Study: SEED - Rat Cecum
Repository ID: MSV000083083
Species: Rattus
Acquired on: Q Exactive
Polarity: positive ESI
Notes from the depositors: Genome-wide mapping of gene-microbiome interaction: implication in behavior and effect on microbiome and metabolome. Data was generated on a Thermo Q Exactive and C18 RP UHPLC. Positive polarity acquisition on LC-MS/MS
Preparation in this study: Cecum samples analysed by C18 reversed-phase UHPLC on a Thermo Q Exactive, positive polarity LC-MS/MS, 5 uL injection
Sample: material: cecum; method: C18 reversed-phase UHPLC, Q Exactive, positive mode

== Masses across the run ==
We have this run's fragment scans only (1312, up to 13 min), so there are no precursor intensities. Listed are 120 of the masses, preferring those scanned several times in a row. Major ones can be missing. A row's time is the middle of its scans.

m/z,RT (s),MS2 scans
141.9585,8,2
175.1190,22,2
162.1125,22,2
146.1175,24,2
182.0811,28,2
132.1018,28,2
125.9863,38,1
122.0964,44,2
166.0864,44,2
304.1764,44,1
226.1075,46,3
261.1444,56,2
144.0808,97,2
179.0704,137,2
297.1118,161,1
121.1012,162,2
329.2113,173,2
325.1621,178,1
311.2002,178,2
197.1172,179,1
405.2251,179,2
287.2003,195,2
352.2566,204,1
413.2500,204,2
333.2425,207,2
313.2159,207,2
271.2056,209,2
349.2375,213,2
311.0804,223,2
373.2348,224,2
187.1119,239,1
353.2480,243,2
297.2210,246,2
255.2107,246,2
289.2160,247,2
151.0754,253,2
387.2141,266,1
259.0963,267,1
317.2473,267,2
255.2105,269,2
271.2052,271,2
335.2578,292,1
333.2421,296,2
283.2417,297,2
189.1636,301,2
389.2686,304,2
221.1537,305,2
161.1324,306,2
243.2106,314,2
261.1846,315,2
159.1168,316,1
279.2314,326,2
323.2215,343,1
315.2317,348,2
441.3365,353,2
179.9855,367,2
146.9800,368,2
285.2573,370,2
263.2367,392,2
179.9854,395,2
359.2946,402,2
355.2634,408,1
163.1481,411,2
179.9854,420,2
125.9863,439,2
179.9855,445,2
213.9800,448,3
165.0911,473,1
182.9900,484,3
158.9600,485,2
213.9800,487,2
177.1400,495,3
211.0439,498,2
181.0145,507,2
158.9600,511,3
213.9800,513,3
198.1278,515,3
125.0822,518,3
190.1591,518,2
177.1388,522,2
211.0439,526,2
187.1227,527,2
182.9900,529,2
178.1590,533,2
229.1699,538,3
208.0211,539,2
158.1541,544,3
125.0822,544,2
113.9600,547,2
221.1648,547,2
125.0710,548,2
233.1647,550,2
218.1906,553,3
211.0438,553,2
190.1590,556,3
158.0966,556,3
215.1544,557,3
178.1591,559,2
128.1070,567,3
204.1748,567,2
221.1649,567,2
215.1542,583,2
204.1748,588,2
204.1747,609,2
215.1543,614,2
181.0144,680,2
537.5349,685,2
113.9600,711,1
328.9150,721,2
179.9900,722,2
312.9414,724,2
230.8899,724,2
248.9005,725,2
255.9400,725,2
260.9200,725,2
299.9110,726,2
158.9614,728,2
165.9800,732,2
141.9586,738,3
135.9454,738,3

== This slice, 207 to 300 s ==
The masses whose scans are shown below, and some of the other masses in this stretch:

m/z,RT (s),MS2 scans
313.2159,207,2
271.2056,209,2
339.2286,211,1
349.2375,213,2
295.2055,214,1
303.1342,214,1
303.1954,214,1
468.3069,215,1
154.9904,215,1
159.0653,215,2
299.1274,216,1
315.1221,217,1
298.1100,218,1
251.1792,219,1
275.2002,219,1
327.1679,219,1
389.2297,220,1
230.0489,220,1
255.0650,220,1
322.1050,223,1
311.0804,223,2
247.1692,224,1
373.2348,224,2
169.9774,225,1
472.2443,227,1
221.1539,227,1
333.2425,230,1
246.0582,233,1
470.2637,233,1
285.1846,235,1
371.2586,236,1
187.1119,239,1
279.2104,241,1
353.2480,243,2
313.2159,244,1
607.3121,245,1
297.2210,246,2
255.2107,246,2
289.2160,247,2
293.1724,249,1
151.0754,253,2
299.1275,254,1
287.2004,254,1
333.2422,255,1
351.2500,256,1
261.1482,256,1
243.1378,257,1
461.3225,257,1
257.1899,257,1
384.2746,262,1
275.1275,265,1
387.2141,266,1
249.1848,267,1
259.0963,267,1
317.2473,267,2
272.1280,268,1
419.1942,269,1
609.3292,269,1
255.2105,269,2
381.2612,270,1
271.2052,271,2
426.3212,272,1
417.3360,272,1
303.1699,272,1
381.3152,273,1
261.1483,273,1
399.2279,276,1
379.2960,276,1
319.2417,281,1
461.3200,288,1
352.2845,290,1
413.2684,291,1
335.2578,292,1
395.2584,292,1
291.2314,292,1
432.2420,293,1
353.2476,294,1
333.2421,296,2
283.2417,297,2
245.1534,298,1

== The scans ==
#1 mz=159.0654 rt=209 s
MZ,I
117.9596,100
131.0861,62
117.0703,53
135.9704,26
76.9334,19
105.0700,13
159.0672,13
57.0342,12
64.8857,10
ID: Tentative composition C7H11O4+. A better scan would help confirm this.

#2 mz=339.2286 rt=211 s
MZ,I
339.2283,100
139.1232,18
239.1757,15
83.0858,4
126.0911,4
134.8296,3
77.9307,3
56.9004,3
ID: Ranked ion formulas (unconfirmed): C18H31N2O4+ 0.19. Low-mass fragments fit 139.1232 C8H15N2+, 126.0911 C7H12NO+, 83.0858 C6H11+.

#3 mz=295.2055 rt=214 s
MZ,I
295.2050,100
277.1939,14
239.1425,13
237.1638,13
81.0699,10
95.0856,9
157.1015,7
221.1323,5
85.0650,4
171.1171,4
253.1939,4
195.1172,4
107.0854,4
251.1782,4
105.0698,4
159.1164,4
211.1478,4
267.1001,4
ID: The ion is C21H27O+. Estimated probability 0.99. Class: Steroids and steroid derivatives.
Fragment ions:
- 81.0699 C6H9+
- 85.0650 C5H9O+
- 95.0856 C7H11+
- 105.0698 C8H9+
- 107.0854 C8H11+
- 157.1015 C12H13+
- 159.1164 C12H15+
- 171.1171 C13H15+
- 195.1172 C15H15+
- 211.1478 C16H19+
- 221.1323 C17H17+
- 237.1638 C18H21+
- 239.1425 C17H19O+
- 295.2050 C21H27O+ (precursor)

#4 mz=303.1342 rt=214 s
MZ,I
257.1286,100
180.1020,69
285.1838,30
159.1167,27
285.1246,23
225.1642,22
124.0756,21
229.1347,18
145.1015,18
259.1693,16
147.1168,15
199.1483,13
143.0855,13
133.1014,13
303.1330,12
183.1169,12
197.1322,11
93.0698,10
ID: Tentative composition C16H19N2O4+. Estimated probability 0.80.
Fragment ions:
- 93.0698 C7H9+
- 124.0756 C7H10NO+
- 133.1014 C10H13+
- 143.0855 C11H11+
- 145.1015 C11H13+
- 147.1168 C11H15+
- 159.1167 C12H15+
- 180.1020 C10H14NO2+
- 183.1169 C14H15+
- 197.1322 C15H17+
- 199.1483 C15H19+
- 257.1286 C15H17N2O2+
- 303.1330 C16H19N2O4+ (precursor)

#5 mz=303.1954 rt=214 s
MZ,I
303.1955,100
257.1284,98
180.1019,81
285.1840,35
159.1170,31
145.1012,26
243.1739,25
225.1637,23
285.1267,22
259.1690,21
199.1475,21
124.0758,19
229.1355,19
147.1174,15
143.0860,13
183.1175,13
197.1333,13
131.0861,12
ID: Tentative composition C19H27O3+. A better scan would help confirm this. Estimated probability 0.79.
Ranked candidates:
- 0.09 Monacolin J, CC1C=C2C=CC(C)C(CCC3CC(O)CC(=O)O3)C2C(O)C1 as [M+H-H2O]+
- 0.06 CC12CCC3C(CCC45OC4C(=O)CCC35C)C1CCC2=O as [M+H]+
- 0.06 CC(=O)C=CC1(C)C(=O)CCC2C1CCC1(C)C(=O)CCC21 as [M+H]+
- 0.04 CC1C=C2C=CC(C)C(CCC3CC=CC(=O)O3)C2C(O)C1 as [M+H]+
- 0.75 none of these
Fragment ions:
- 131.0861 C10H11+
- 143.0860 C11H11+
- 145.1012 C11H13+
- 147.1174 C11H15+
- 159.1170 C12H15+
- 183.1175 C14H15+
- 197.1333 C15H17+
- 199.1475 C15H19+
- 225.1637 C17H21+
- 243.1739 C17H23O+
- 259.1690 C17H23O2+
- 285.1840 C19H25O2+
- 303.1955 C19H27O3+ (precursor)

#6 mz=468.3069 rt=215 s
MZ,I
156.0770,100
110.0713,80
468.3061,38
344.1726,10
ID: Tentative composition C24H42N3O6+. Estimated probability 0.65.
Fragment ions:
- 110.0713 C5H8N3+
- 156.0770 C6H10N3O2+
- 468.3061 C24H42N3O6+ (precursor)

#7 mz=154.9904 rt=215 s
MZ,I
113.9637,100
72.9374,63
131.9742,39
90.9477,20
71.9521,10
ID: Likely inorganic or metal-containing ion. Estimated probability 0.80.

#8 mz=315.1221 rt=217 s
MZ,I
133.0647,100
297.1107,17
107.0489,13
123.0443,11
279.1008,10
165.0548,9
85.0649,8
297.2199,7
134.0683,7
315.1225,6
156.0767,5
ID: Ion C18H19O5+, likely [M+H]+ of C18H18O5; structure open. Estimated probability 0.96. Class: Furanoid lignans.
Ranked candidates for C18H18O5 [M+H]+:
- 0.26 5-Hydroxyenterolactone, O=C1OCC(Cc2cccc(O)c2)C1Cc1cc(O)cc(O)c1
- 0.10 4'-Hydroxyenterolactone, O=C1OCC(Cc2ccc(O)c(O)c2)C1Cc1cccc(O)c1
- 0.08 4-Hydroxyenterolactone, O=C1OCC(Cc2cccc(O)c2)C1Cc1ccc(O)c(O)c1
- 0.04 6'-Hydroxyenterolactone, O=C1OCC(Cc2cc(O)ccc2O)C1Cc1cccc(O)c1
- 0.04 6-Hydroxyenterolactone, O=C1OCC(Cc2cccc(O)c2)C1Cc1cc(O)ccc1O
- 0.48 none of these
Fragment ions:
- 85.0649 C5H9O+
- 107.0489 C7H7O+
- 123.0443 C7H7O2+
- 133.0647 C9H9O+
- 165.0548 C9H9O3+
- 279.1008 C18H15O3+
- 315.1225 C18H19O5+ (precursor)

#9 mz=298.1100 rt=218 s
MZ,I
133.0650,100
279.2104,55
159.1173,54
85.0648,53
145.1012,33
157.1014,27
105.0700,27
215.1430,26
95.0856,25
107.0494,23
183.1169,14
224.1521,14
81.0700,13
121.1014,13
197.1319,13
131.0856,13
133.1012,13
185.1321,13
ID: Low-mass fragments fit 159.1173 C12H15+, 157.1014 C12H13+, 145.1012 C11H13+, 133.1012 C10H13+, 131.0856 C10H11+, 121.1014 C9H13+, 107.0494 C7H7O+, 105.0700 C8H9+, 95.0856 C7H11+, 85.0648 C5H9O+, 81.0700 C6H9+.

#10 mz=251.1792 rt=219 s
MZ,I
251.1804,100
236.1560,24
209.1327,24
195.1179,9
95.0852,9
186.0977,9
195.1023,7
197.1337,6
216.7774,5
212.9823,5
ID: Tentative composition C19H23+. A better scan would help confirm this. Estimated probability 0.76.
Fragment ions:
- 95.0852 C7H11+
- 209.1327 C16H17+
- 236.1560 C18H20+•
- 251.1804 C19H23+ (precursor)

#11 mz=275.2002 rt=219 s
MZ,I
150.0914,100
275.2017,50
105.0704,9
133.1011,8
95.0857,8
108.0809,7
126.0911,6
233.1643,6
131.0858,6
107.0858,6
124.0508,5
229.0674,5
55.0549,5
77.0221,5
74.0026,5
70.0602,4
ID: The ion is C18H27O2+. A better scan would help confirm this. Much of the strong signal is not assigned to this ion.

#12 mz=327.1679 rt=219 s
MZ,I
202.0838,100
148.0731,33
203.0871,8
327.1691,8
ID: Tentative composition C17H24N2NaO3+. Estimated probability 0.69.
Fragment ions:
- 148.0731 C7H11NNaO+
- 202.0838 C10H13NNaO2+
- 327.1691 C17H24N2NaO3+ (precursor)

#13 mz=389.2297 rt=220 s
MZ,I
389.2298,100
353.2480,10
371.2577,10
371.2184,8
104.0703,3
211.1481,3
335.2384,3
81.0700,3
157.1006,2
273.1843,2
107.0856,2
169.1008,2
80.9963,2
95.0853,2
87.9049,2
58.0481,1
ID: Tentative composition C21H34NaO5+. A better scan would help confirm this.

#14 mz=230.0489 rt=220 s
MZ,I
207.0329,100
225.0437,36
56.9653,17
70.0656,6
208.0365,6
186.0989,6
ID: Likely siloxane background ion. Estimated probability 0.95.

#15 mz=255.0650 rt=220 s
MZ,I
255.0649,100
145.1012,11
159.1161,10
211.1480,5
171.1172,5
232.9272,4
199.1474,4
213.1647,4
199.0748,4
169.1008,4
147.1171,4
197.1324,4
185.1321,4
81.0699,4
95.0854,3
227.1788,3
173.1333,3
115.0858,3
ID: The ion is C15H11O4+. A better scan would help confirm this.

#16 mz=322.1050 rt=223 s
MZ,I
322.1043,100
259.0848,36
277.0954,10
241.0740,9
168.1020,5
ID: Tentative composition C17H17NNaO4+. Estimated probability 0.51.
Fragment ions:
- 168.1020 C9H14NO2+
- 241.0740 C14H11NO3+•
- 259.0848 C14H13NO4+•
- 322.1043 C17H17NNaO4+ (precursor)

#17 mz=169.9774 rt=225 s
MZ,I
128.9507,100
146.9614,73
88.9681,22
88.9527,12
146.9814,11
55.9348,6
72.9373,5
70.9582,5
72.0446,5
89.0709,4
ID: Likely inorganic or metal-containing ion. Estimated probability 0.80.

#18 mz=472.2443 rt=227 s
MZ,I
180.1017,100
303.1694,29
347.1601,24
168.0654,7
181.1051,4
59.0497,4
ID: Ranked ion formulas (unconfirmed): C25H34N3O6+ 0.44. Low-mass fragments fit 168.0654 C8H10NO3+.

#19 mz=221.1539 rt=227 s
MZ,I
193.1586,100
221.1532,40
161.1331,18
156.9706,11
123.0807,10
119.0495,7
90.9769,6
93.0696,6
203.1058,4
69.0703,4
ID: Tentative composition C14H21O2+. Estimated probability 0.58.
Fragment ions:
- 69.0703 C5H9+
- 93.0696 C7H9+
- 119.0495 C8H7O+
- 123.0807 C8H11O+
- 161.1331 C12H17+
- 193.1586 C13H21O+
- 221.1532 C14H21O2+ (precursor)

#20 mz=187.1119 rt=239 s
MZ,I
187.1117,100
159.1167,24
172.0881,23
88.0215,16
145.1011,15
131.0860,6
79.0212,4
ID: Tentative composition C13H15O+. Estimated probability 0.78.
Fragment ions:
- 131.0860 C10H11+
- 145.1011 C11H13+
- 159.1167 C12H15+
- 172.0881 C12H12O+•
- 187.1117 C13H15O+ (precursor)

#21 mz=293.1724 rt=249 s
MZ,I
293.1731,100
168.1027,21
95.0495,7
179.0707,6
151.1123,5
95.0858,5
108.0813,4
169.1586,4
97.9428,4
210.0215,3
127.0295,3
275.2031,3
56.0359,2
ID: Low-mass fragments fit 169.1586 C11H21O+, 151.1123 C10H15O+, 108.0813 C7H10N+, 95.0858 C7H11+, 95.0495 C6H7O+.

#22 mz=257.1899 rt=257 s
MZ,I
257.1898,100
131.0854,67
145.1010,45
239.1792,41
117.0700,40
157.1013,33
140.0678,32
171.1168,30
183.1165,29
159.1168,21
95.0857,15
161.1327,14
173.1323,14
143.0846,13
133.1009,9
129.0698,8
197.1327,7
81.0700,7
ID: The ion is C18H25O+. Estimated probability 1.00.
Fragment ions:
- 81.0700 C6H9+
- 95.0857 C7H11+
- 117.0700 C9H9+
- 129.0698 C10H9+
- 131.0854 C10H11+
- 133.1009 C10H13+
- 143.0846 C11H11+
- 145.1010 C11H13+
- 157.1013 C12H13+
- 159.1168 C12H15+
- 161.1327 C12H17+
- 171.1168 C13H15+
- 173.1323 C13H17+
- 183.1165 C14H15+
- 197.1327 C15H17+
- 239.1792 C18H23+
- 257.1898 C18H25O+ (precursor)

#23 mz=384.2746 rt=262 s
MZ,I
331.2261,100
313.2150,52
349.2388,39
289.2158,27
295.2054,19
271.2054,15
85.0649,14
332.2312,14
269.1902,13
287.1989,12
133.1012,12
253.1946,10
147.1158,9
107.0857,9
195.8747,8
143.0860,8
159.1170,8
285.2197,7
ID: Ion C21H38NO5+, likely [M+NH4]+ of C21H34O5; structure open. Estimated probability 0.98. Class: Steroids and steroid derivatives.
Ranked candidates for C21H34O5 [M+NH4]+:
- 0.14 Cortolone, CC12CCC(O)CC1CCC1C2C(=O)CC2(C)C1CCC2(O)C(O)CO
- 0.08 CC(=O)C1C(O)CC2C3CC(O)C4(O)CC(O)CCC4(C)C3CCC21C
- 0.78 none of these
Fragment ions:
- 85.0649 C5H9O+
- 107.0857 C8H11+
- 133.1012 C10H13+
- 143.0860 C11H11+
- 147.1158 C11H15+
- 159.1170 C12H15+
- 253.1946 C19H25+
- 269.1902 C19H25O+
- 271.2054 C19H27O+
- 289.2158 C19H29O2+
- 295.2054 C21H27O+
- 313.2150 C21H29O2+
- 331.2261 C21H31O3+

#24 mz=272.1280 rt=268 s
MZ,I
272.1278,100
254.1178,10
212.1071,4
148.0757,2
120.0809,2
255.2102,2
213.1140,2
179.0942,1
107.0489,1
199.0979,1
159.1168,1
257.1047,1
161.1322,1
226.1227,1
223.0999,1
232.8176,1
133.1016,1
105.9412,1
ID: Ion C16H18NO3+, likely [M+H]+ of C16H17NO3; structure open. Estimated probability 0.88.
Fragment ions:
- 107.0489 C7H7O+
- 120.0809 C8H10N+
- 133.1016 C10H13+
- 148.0757 C9H10NO+
- 159.1168 C12H15+
- 179.0942 C10H13NO2+•
- 212.1071 C14H14NO+
- 213.1140 C14H15NO+•
- 223.0999 C15H13NO+•
- 226.1227 C15H16NO+
- 254.1178 C16H16NO2+
- 257.1047 C15H15NO3+•
- 272.1278 C16H18NO3+ (precursor)

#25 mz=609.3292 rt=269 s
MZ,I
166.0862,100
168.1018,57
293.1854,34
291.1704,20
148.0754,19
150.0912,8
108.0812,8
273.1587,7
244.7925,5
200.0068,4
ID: The ion is C33H45N4O7+. Estimated probability 0.96. Class: Tetrapyrroles and derivatives.
Fragment ions:
- 108.0812 C7H10N+
- 148.0754 C9H10NO+
- 150.0912 C9H12NO+
- 166.0862 C9H12NO2+
- 168.1018 C9H14NO2+
- 273.1587 C16H21N2O2+
- 291.1704 C16H23N2O3+
- 293.1854 C16H25N2O3+

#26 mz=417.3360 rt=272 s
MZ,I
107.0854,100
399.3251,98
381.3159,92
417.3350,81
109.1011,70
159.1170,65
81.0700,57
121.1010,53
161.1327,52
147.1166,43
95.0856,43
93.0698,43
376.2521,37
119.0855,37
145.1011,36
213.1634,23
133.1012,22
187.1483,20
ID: The ion is C27H45O3+. Estimated probability 1.00. Class: Steroids and steroid derivatives.
Fragment ions:
- 81.0700 C6H9+
- 93.0698 C7H9+
- 95.0856 C7H11+
- 107.0854 C8H11+
- 109.1011 C8H13+
- 119.0855 C9H11+
- 121.1010 C9H13+
- 133.1012 C10H13+
- 145.1011 C11H13+
- 147.1166 C11H15+
- 159.1170 C12H15+
- 161.1327 C12H17+
- 187.1483 C14H19+
- 213.1634 C16H21+
- 381.3159 C27H41O+
- 399.3251 C27H43O2+
- 417.3350 C27H45O3+ (precursor)

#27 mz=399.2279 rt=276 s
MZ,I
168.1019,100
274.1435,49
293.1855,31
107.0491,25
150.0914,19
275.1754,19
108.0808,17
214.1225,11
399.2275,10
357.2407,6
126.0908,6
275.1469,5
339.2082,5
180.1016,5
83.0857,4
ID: Ion C23H31N2O4+, likely [M+H]+ of C23H30N2O4; structure open. Estimated probability 0.84.
Fragment ions:
- 83.0857 C6H11+
- 107.0491 C7H7O+
- 108.0808 C7H10N+
- 126.0908 C7H12NO+
- 150.0914 C9H12NO+
- 168.1019 C9H14NO2+
- 180.1016 C10H14NO2+
- 214.1225 C14H16NO+
- 274.1435 C16H20NO3+
- 275.1754 C16H23N2O2+
- 293.1855 C16H25N2O3+
- 399.2275 C23H31N2O4+ (precursor)

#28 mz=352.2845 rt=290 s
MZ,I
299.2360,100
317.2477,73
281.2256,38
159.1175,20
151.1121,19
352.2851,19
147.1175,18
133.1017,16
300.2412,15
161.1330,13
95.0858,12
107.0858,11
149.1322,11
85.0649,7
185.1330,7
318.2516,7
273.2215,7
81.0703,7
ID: Level 3: related to the [M+NH4]+ ion of ChenoDeoxyCholic acid, CC(CCC(=O)O)C1CCC2C3C(O)CC4CC(O)CCC4(C)C3CCC12C, with -C3H6O (-58.0419 Da). That gives C21H34O3 ([M+NH4]+). The scaffold is a hypothesis.
Fragment ions:
- 81.0703 C6H9+
- 95.0858 C7H11+
- 107.0858 C8H11+
- 133.1017 C10H13+
- 147.1175 C11H15+
- 149.1322 C11H17+
- 159.1175 C12H15+
- 161.1330 C12H17+
- 281.2256 C21H29+
- 299.2360 C21H31O+
- 317.2477 C21H33O2+
- 352.2851 C21H38NO3+ (precursor)

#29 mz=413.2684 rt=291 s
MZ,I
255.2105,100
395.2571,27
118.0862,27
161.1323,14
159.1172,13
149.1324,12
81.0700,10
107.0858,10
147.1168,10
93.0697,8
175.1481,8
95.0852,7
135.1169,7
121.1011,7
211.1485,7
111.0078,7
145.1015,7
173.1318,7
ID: The ion is C26H37O4+. Estimated probability 0.97. Class: Steroids and steroid derivatives.
Fragment ions:
- 81.0700 C6H9+
- 93.0697 C7H9+
- 95.0852 C7H11+
- 107.0858 C8H11+
- 111.0078 C5H3O3+
- 121.1011 C9H13+
- 135.1169 C10H15+
- 145.1015 C11H13+
- 147.1168 C11H15+
- 149.1324 C11H17+
- 159.1172 C12H15+
- 161.1323 C12H17+
- 173.1318 C13H17+
- 175.1481 C13H19+
- 211.1485 C16H19+
- 255.2105 C19H27+
- 395.2571 C26H35O3+

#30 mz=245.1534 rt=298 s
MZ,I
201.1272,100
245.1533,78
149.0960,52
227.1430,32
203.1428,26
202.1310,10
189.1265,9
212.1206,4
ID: The ion is C16H21O2+. Estimated probability 1.00. Class: Benzopyrans.
Fragment ions:
- 149.0960 C10H13O+
- 189.1265 C13H17O+
- 201.1272 C14H17O+
- 203.1428 C14H19O+
- 227.1430 C16H19O+
- 245.1533 C16H21O2+ (precursor)

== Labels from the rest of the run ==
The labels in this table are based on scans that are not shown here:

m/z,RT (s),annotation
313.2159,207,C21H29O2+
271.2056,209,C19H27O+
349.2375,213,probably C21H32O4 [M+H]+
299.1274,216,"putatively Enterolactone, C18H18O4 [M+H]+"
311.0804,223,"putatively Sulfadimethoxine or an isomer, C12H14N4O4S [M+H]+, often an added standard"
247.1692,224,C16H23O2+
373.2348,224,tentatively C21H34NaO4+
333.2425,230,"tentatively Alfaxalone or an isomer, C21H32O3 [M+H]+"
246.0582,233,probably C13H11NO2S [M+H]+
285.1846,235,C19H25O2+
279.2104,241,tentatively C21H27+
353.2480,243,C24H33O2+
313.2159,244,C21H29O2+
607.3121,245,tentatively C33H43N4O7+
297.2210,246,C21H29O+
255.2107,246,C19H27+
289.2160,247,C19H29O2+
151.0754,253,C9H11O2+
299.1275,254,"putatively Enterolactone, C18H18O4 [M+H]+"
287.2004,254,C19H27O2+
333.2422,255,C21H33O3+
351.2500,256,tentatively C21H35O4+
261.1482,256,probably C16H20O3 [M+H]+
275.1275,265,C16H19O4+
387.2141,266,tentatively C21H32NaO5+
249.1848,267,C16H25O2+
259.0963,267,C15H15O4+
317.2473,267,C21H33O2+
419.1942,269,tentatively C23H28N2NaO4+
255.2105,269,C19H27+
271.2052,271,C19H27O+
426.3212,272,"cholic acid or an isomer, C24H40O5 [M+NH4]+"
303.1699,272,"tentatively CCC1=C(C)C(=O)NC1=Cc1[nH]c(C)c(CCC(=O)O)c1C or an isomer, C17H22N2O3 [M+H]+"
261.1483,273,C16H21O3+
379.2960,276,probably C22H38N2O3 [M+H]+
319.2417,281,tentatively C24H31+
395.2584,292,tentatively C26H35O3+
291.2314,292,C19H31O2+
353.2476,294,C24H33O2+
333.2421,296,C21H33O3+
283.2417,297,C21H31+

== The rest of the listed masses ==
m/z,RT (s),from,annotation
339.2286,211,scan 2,no label
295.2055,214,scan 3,C21H27O+
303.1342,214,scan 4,tentatively C16H19N2O4+
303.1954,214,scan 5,tentatively C19H27O3+
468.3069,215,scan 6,tentatively C24H42N3O6+
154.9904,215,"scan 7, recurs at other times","probably an inorganic or metal-containing ion (perhaps background, or a peak's tail)"
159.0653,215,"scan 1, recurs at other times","tentatively C7H11O4+ (perhaps background, or a peak's tail)"
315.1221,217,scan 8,probably C18H18O5 [M+H]+
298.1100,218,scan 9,no label
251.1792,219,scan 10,tentatively C19H23+
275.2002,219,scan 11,probably C18H27O2+ (the spectrum may be mixed)
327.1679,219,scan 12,tentatively C17H24N2NaO3+
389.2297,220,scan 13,tentatively C21H34NaO5+
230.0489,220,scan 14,probably a siloxane background ion
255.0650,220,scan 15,probably C15H11O4+
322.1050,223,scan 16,tentatively C17H17NNaO4+
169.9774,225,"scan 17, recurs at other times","probably an inorganic or metal-containing ion (perhaps background, or a peak's tail)"
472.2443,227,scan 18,no label
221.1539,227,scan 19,tentatively C14H21O2+
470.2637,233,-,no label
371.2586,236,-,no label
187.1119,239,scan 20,tentatively C13H15O+
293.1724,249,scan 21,no label
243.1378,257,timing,probably [M+H-H2O]+ of the molecule that gives 261.1482 (C16H20O3)
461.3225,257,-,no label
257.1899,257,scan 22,C18H25O+
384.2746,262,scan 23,probably C21H34O5 [M+NH4]+
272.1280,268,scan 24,probably C16H17NO3 [M+H]+
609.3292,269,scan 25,C33H45N4O7+
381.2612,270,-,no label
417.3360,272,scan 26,C27H45O3+
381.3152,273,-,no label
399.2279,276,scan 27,probably C23H30N2O4 [M+H]+
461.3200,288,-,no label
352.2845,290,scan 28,probably C21H34O3 [M+NH4]+
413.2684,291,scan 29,C26H37O4+
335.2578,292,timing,probably [M+H]+ of the molecule that gives 352.2845 (C21H34O3)
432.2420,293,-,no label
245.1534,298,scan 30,C16H21O2+

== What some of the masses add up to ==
- At 256 s, 2 masses probably come from one molecule, C16H20O3: 261.1482 [M+H]+ and 243.1378 [M+H-H2O]+.
- At 290 s, 2 masses probably come from one molecule, C21H34O3: 352.2845 [M+NH4]+ and 335.2578 [M+H]+.